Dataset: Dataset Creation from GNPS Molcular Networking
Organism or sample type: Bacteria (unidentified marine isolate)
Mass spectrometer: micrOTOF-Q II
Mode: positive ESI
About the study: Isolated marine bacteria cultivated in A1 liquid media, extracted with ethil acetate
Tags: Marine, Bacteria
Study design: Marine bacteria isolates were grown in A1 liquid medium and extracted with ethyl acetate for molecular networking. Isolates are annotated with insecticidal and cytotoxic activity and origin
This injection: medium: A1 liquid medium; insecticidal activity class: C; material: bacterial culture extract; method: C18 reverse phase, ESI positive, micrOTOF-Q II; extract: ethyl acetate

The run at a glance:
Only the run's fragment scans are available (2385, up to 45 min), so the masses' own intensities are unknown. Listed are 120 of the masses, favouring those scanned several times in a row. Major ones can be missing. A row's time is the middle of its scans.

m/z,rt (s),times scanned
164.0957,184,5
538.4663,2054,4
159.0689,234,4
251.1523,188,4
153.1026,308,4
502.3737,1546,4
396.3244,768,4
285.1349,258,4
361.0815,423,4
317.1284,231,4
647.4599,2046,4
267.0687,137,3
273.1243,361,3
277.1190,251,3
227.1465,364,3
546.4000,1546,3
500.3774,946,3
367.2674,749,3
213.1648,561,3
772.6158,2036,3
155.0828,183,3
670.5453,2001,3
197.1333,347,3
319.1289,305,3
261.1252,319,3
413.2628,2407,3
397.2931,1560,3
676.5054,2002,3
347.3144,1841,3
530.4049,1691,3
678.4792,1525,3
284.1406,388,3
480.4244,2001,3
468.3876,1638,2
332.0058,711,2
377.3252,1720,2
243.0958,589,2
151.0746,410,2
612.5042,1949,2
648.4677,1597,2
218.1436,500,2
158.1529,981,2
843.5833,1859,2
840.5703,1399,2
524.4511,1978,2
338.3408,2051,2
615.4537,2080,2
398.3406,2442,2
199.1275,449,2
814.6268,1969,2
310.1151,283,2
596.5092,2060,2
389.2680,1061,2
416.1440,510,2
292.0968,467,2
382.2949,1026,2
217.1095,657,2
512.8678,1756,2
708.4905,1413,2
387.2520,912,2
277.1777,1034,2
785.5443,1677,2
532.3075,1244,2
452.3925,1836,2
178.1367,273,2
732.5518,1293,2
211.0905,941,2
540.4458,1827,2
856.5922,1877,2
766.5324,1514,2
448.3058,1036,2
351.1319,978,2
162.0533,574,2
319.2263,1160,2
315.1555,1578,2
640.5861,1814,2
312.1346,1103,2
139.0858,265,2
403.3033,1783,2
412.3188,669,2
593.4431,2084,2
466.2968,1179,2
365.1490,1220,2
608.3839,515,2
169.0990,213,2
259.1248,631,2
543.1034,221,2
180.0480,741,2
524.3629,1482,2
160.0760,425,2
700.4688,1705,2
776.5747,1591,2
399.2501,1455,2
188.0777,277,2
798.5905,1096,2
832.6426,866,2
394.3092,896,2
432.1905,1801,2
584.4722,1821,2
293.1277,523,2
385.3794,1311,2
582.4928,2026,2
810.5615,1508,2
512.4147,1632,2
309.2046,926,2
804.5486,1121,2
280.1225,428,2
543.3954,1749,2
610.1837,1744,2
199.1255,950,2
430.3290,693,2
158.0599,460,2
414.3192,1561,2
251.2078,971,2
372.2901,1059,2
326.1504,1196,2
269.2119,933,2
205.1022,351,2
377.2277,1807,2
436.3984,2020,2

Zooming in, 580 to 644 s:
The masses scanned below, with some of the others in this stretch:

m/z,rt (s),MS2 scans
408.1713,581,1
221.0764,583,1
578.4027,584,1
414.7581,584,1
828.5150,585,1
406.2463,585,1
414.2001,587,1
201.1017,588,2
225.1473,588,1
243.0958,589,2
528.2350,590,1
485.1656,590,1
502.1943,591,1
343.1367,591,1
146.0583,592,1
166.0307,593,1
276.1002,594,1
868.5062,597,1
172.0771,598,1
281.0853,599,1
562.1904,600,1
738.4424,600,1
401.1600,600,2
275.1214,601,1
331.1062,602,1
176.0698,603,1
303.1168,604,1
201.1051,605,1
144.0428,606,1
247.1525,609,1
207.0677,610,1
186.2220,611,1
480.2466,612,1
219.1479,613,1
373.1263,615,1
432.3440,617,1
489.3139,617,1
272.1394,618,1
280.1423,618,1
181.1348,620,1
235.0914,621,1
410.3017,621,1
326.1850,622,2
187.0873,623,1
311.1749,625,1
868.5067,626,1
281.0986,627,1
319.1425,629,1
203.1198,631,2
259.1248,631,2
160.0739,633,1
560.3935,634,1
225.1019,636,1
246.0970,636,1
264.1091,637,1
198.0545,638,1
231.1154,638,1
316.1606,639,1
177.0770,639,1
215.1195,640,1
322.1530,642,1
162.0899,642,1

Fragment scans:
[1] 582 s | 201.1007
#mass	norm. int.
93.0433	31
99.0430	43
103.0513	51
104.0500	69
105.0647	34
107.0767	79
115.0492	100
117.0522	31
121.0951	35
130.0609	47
Small ions: 104.0500 C7H6N+.

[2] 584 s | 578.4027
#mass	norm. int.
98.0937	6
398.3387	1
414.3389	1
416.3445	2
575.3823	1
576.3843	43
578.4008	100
Ranked ion formulas (unconfirmed): C33H56NO7+ 0.10.

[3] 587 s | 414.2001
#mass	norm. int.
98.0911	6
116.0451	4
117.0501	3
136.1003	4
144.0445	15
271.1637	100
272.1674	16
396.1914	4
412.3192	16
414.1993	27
Ion C22H28N3O5+, likely [M+H]+ of C22H27N3O5; structure open.
Peak assignments:
  m/z 144.0445 C9H6NO+
  m/z 271.1637 C13H23N2O4+
  m/z 396.1914 C22H26N3O4+ (loss of H2O)
  m/z 414.1993 C22H28N3O5+ (precursor)

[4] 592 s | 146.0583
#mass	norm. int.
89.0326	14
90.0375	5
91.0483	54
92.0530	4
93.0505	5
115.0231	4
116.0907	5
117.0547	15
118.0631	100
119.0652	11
Ion formula probably C7H9NNaO+. This spectrum alone may not be enough to confirm it.
Peak assignments:
  m/z 118.0631 C6H9NNa+ (loss of CO)

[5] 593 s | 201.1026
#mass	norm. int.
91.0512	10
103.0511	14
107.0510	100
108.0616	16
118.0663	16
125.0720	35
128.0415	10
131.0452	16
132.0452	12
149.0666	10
Ion formula probably C12H13N2O+. This spectrum alone may not be enough to confirm it. Some main peaks are unassigned, so the spectrum may be mixed.

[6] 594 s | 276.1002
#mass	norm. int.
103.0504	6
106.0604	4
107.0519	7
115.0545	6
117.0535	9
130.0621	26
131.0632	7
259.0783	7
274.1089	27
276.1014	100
Small ions: 117.0535 C5H9O3+, 115.0545 C9H7+.

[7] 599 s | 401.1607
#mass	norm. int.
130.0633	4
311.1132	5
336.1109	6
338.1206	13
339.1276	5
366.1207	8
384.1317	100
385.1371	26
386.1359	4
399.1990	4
Ion formula probably C23H21N4O3+.
Peak assignments:
  m/z 130.0633 C9H8N+
  m/z 311.1132 C16H15N4O3+ (loss of C7H6)
  m/z 336.1109 C22H14N3O+
  m/z 366.1207 C23H16N3O2+ (loss of H2O + NH3)
  m/z 384.1317 C23H18N3O3+ (loss of NH3)

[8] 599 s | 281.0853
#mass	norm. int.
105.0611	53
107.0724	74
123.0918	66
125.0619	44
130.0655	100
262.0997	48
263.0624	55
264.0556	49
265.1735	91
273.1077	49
Not annotated.

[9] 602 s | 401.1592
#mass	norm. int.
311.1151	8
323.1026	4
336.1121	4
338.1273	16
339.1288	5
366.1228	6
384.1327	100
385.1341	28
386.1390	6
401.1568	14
Ion formula probably C23H21N4O3+.
Peak assignments:
  m/z 311.1151 C21H15N2O+ (loss of C2H6N2O2)
  m/z 338.1273 C22H16N3O+ (loss of CH5NO2)
  m/z 366.1228 C23H16N3O2+ (loss of H2O + NH3)
  m/z 384.1327 C23H18N3O3+ (loss of NH3)
  m/z 401.1568 C23H21N4O3+ (precursor)

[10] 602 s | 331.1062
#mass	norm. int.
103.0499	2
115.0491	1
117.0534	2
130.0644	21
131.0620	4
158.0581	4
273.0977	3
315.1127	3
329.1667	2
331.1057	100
Small ions: 130.0644 C9H8N+, 117.0534 C5H9O3+, 115.0491 C4H7N2O2+. Commonly read as 130.0644 (indole methylene), though other structures fit.

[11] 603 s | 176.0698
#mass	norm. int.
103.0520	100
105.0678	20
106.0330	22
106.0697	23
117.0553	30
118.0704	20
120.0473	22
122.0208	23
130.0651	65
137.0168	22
Ion C10H10NO2+, likely [M+H]+ of C10H9NO2; structure open. Some main peaks are unassigned, so the spectrum may be mixed.

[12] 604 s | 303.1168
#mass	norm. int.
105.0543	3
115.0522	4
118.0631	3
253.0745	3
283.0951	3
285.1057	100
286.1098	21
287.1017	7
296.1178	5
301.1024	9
Losses from the precursor: H2O to 285.1057. Ranked ion formulas (unconfirmed): C12H19N2O7+ 0.21.

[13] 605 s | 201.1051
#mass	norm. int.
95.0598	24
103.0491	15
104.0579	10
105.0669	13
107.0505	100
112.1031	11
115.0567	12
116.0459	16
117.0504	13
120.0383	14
Small ions: 95.0598 C5H7N2+.

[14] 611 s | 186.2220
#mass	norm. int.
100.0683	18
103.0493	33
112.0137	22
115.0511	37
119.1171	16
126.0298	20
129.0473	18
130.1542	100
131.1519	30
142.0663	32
Ion formula probably C12H28N+. Some main peaks are unassigned, so the spectrum may be mixed.

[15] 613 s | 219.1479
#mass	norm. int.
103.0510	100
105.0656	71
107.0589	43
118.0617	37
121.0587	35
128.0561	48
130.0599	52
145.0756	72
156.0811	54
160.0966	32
Small ions: 160.0966 C7H14NO3+.

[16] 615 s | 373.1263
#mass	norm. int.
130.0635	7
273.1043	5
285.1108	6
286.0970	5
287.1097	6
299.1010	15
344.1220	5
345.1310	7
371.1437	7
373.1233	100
Losses from the precursor: CO to 345.1310.

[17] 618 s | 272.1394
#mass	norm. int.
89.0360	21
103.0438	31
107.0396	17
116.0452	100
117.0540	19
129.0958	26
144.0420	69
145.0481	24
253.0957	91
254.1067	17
Ion C15H18N3O2+, likely [M+H]+ of C15H17N3O2; structure open. Some main peaks are unassigned, so the spectrum may be mixed.

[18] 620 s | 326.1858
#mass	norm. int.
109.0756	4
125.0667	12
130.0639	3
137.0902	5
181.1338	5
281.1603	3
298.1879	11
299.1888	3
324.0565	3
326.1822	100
Losses from the precursor: CO to 298.1879. Small ions: 109.0756 C6H9N2+.

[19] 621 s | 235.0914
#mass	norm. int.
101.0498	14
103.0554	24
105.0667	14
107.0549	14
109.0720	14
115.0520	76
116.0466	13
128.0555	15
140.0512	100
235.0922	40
Unassigned.

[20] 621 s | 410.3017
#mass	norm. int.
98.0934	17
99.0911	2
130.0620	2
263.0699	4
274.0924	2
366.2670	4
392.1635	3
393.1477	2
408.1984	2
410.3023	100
Small ions: 99.0911 C5H11N2+.

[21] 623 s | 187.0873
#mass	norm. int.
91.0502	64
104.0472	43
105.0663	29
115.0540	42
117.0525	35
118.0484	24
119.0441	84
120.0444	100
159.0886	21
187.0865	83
Ion formula probably C11H11N2O+. This spectrum alone may not be enough to confirm it. Some main peaks are unassigned, so the spectrum may be mixed.

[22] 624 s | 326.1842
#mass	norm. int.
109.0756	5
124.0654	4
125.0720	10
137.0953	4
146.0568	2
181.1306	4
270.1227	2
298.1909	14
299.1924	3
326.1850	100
Small ions: 109.0756 C6H9N2+.

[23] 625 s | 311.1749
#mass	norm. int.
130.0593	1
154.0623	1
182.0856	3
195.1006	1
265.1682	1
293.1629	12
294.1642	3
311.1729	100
Ion C19H23N2O2+, likely [M+H]+ of C19H22N2O2; structure open.
Peak assignments:
  m/z 265.1682 C18H21N2+ (loss of CH2O2)
  m/z 293.1629 C19H21N2O+ (loss of H2O)
  m/z 311.1729 C19H23N2O2+ (precursor)
Structure candidates for C19H22N2O2 [M+H]+, most likely first:
  O=C(O)CCCCCCCc1nccc2c1[nH]c1ccccc12 (in silico) (0.17)
  9-cyclopenta[f]indazol-3-ylnonanoic acid, O=C(O)CCCCCCCCC1=NN=c2cc3c(cc21)=CC=C3 (0.12)
  not listed (0.71)

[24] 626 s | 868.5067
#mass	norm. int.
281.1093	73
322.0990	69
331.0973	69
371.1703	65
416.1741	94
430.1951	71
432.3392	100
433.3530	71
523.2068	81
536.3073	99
Ion formula probably C45H74NO15+.
Peak assignments:
  m/z 322.0990 C23H14O2+•
  m/z 416.1741 C15H30NO12+
  m/z 430.1951 C24H30O7+•
  m/z 536.3073 C25H46NO11+

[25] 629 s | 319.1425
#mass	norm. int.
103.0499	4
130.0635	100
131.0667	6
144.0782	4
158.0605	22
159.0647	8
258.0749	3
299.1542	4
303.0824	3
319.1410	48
Ranked ion formulas (unconfirmed): C12H23N4O4S+ 0.13.

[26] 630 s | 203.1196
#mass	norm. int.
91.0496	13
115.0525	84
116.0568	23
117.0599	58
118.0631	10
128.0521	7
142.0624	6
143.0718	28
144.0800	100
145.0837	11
Ion C12H15N2O+, likely [M+H]+ of C12H14N2O; structure open.
Peak assignments:
  m/z 115.0525 C9H7+ (loss of C3H8N2O)
  m/z 143.0718 C10H9N+•
  m/z 144.0800 C10H10N+ (loss of C2H5NO)
Structure candidates for C12H14N2O [M+H]+, most likely first:
  N-Acetyltryptamine, CC(=O)NCCc1c[nH]c2ccccc12 (0.19)
  not listed (0.81)

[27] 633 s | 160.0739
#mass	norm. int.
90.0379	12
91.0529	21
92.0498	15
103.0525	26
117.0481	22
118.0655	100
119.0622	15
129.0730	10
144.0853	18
Small ions: 118.0655 C8H8N+, 92.0498 C6H6N+.

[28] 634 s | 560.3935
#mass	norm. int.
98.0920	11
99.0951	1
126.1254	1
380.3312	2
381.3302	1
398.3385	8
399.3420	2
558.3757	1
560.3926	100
Ion formula probably C33H54NO6+.

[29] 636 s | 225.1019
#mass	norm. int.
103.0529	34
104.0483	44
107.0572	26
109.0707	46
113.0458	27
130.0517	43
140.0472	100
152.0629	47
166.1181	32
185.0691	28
Elutes with scan 26, and together they fit one molecule, C12H14N2O, as [M+H]+ there and [M+Na]+ here. Without that clue: Ion formula probably C14H13N2O+. Some main peaks are unassigned, so the spectrum may be mixed.

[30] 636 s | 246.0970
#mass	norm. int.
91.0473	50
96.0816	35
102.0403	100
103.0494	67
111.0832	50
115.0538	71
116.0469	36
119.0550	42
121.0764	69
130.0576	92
Small ions: 103.0494 C3H7N2O2+.

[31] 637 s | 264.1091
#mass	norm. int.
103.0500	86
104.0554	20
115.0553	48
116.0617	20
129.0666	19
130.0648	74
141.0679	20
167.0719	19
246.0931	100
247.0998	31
Small ions: 130.0648 C9H8N+. Commonly read as 130.0648 (indole methylene), though other structures fit.

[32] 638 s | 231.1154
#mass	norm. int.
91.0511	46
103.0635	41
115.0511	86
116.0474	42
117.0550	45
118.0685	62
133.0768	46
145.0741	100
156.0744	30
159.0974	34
Unknown.

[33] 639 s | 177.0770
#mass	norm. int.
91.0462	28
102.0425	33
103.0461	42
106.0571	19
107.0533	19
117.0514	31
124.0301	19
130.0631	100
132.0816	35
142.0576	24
No confident match or formula.

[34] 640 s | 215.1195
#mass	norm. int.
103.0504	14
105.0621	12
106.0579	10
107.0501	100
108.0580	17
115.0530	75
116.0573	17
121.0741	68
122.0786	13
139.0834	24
Ion formula probably C13H15N2O+. This spectrum alone may not be enough to confirm it.

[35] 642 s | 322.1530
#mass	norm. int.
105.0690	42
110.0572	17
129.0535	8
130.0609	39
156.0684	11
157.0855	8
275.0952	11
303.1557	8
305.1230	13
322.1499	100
Small ions: 105.0690 C8H9+. Ranked ion formulas (unconfirmed): C17H21N3NaO2+ 0.09.

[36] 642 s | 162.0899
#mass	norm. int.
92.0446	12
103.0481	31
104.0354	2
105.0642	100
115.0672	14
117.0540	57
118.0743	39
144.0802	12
Small ions: 144.0802 C10H10N+, 117.0540 C5H9O3+.

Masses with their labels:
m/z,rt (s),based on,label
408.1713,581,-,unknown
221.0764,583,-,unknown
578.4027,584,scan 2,unknown
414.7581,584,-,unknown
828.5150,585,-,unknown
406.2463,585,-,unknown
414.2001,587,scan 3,probably C22H27N3O5 [M+H]+
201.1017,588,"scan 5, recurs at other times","tentatively C12H13N2O+ (the spectrum may be mixed) (perhaps background, or a peak's tail)"
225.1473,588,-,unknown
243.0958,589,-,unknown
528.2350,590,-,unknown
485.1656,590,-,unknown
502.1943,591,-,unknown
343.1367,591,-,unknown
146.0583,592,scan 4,tentatively C7H9NNaO+
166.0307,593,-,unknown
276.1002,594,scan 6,unknown
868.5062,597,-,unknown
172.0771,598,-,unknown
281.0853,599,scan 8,unknown
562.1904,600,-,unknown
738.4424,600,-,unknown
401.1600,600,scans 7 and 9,tentatively C23H21N4O3+
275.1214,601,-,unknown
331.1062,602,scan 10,unknown
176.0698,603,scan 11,probably C10H9NO2 [M+H]+ (the spectrum may be mixed)
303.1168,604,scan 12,unknown
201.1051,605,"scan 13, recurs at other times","unknown (perhaps background, or a peak's tail)"
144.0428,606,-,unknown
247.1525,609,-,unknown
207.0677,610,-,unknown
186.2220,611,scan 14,tentatively C12H28N+ (the spectrum may be mixed)
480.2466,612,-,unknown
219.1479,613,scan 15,unknown
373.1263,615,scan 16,unknown
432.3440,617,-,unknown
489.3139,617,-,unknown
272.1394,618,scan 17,probably C15H17N3O2 [M+H]+ (the spectrum may be mixed)
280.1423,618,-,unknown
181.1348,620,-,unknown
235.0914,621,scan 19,unknown
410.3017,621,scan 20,unknown
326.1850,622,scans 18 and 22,unknown
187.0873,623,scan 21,tentatively C11H11N2O+ (the spectrum may be mixed)
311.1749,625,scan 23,probably C19H22N2O2 [M+H]+
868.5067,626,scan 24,tentatively C45H74NO15+
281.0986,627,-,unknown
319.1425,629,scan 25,unknown
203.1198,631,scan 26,probably C12H14N2O [M+H]+
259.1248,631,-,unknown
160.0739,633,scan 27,unknown
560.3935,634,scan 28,tentatively C33H54NO6+
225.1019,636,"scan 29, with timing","tentatively C14H13N2O+ (the spectrum may be mixed), though it may just be [M+Na]+ of the molecule that gives 203.1198 (C12H14N2O)"
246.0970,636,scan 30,unknown
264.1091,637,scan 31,unknown
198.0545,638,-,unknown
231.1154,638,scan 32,unknown
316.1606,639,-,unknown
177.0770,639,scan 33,unknown
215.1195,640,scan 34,tentatively C13H15N2O+
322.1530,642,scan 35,unknown
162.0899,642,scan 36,unknown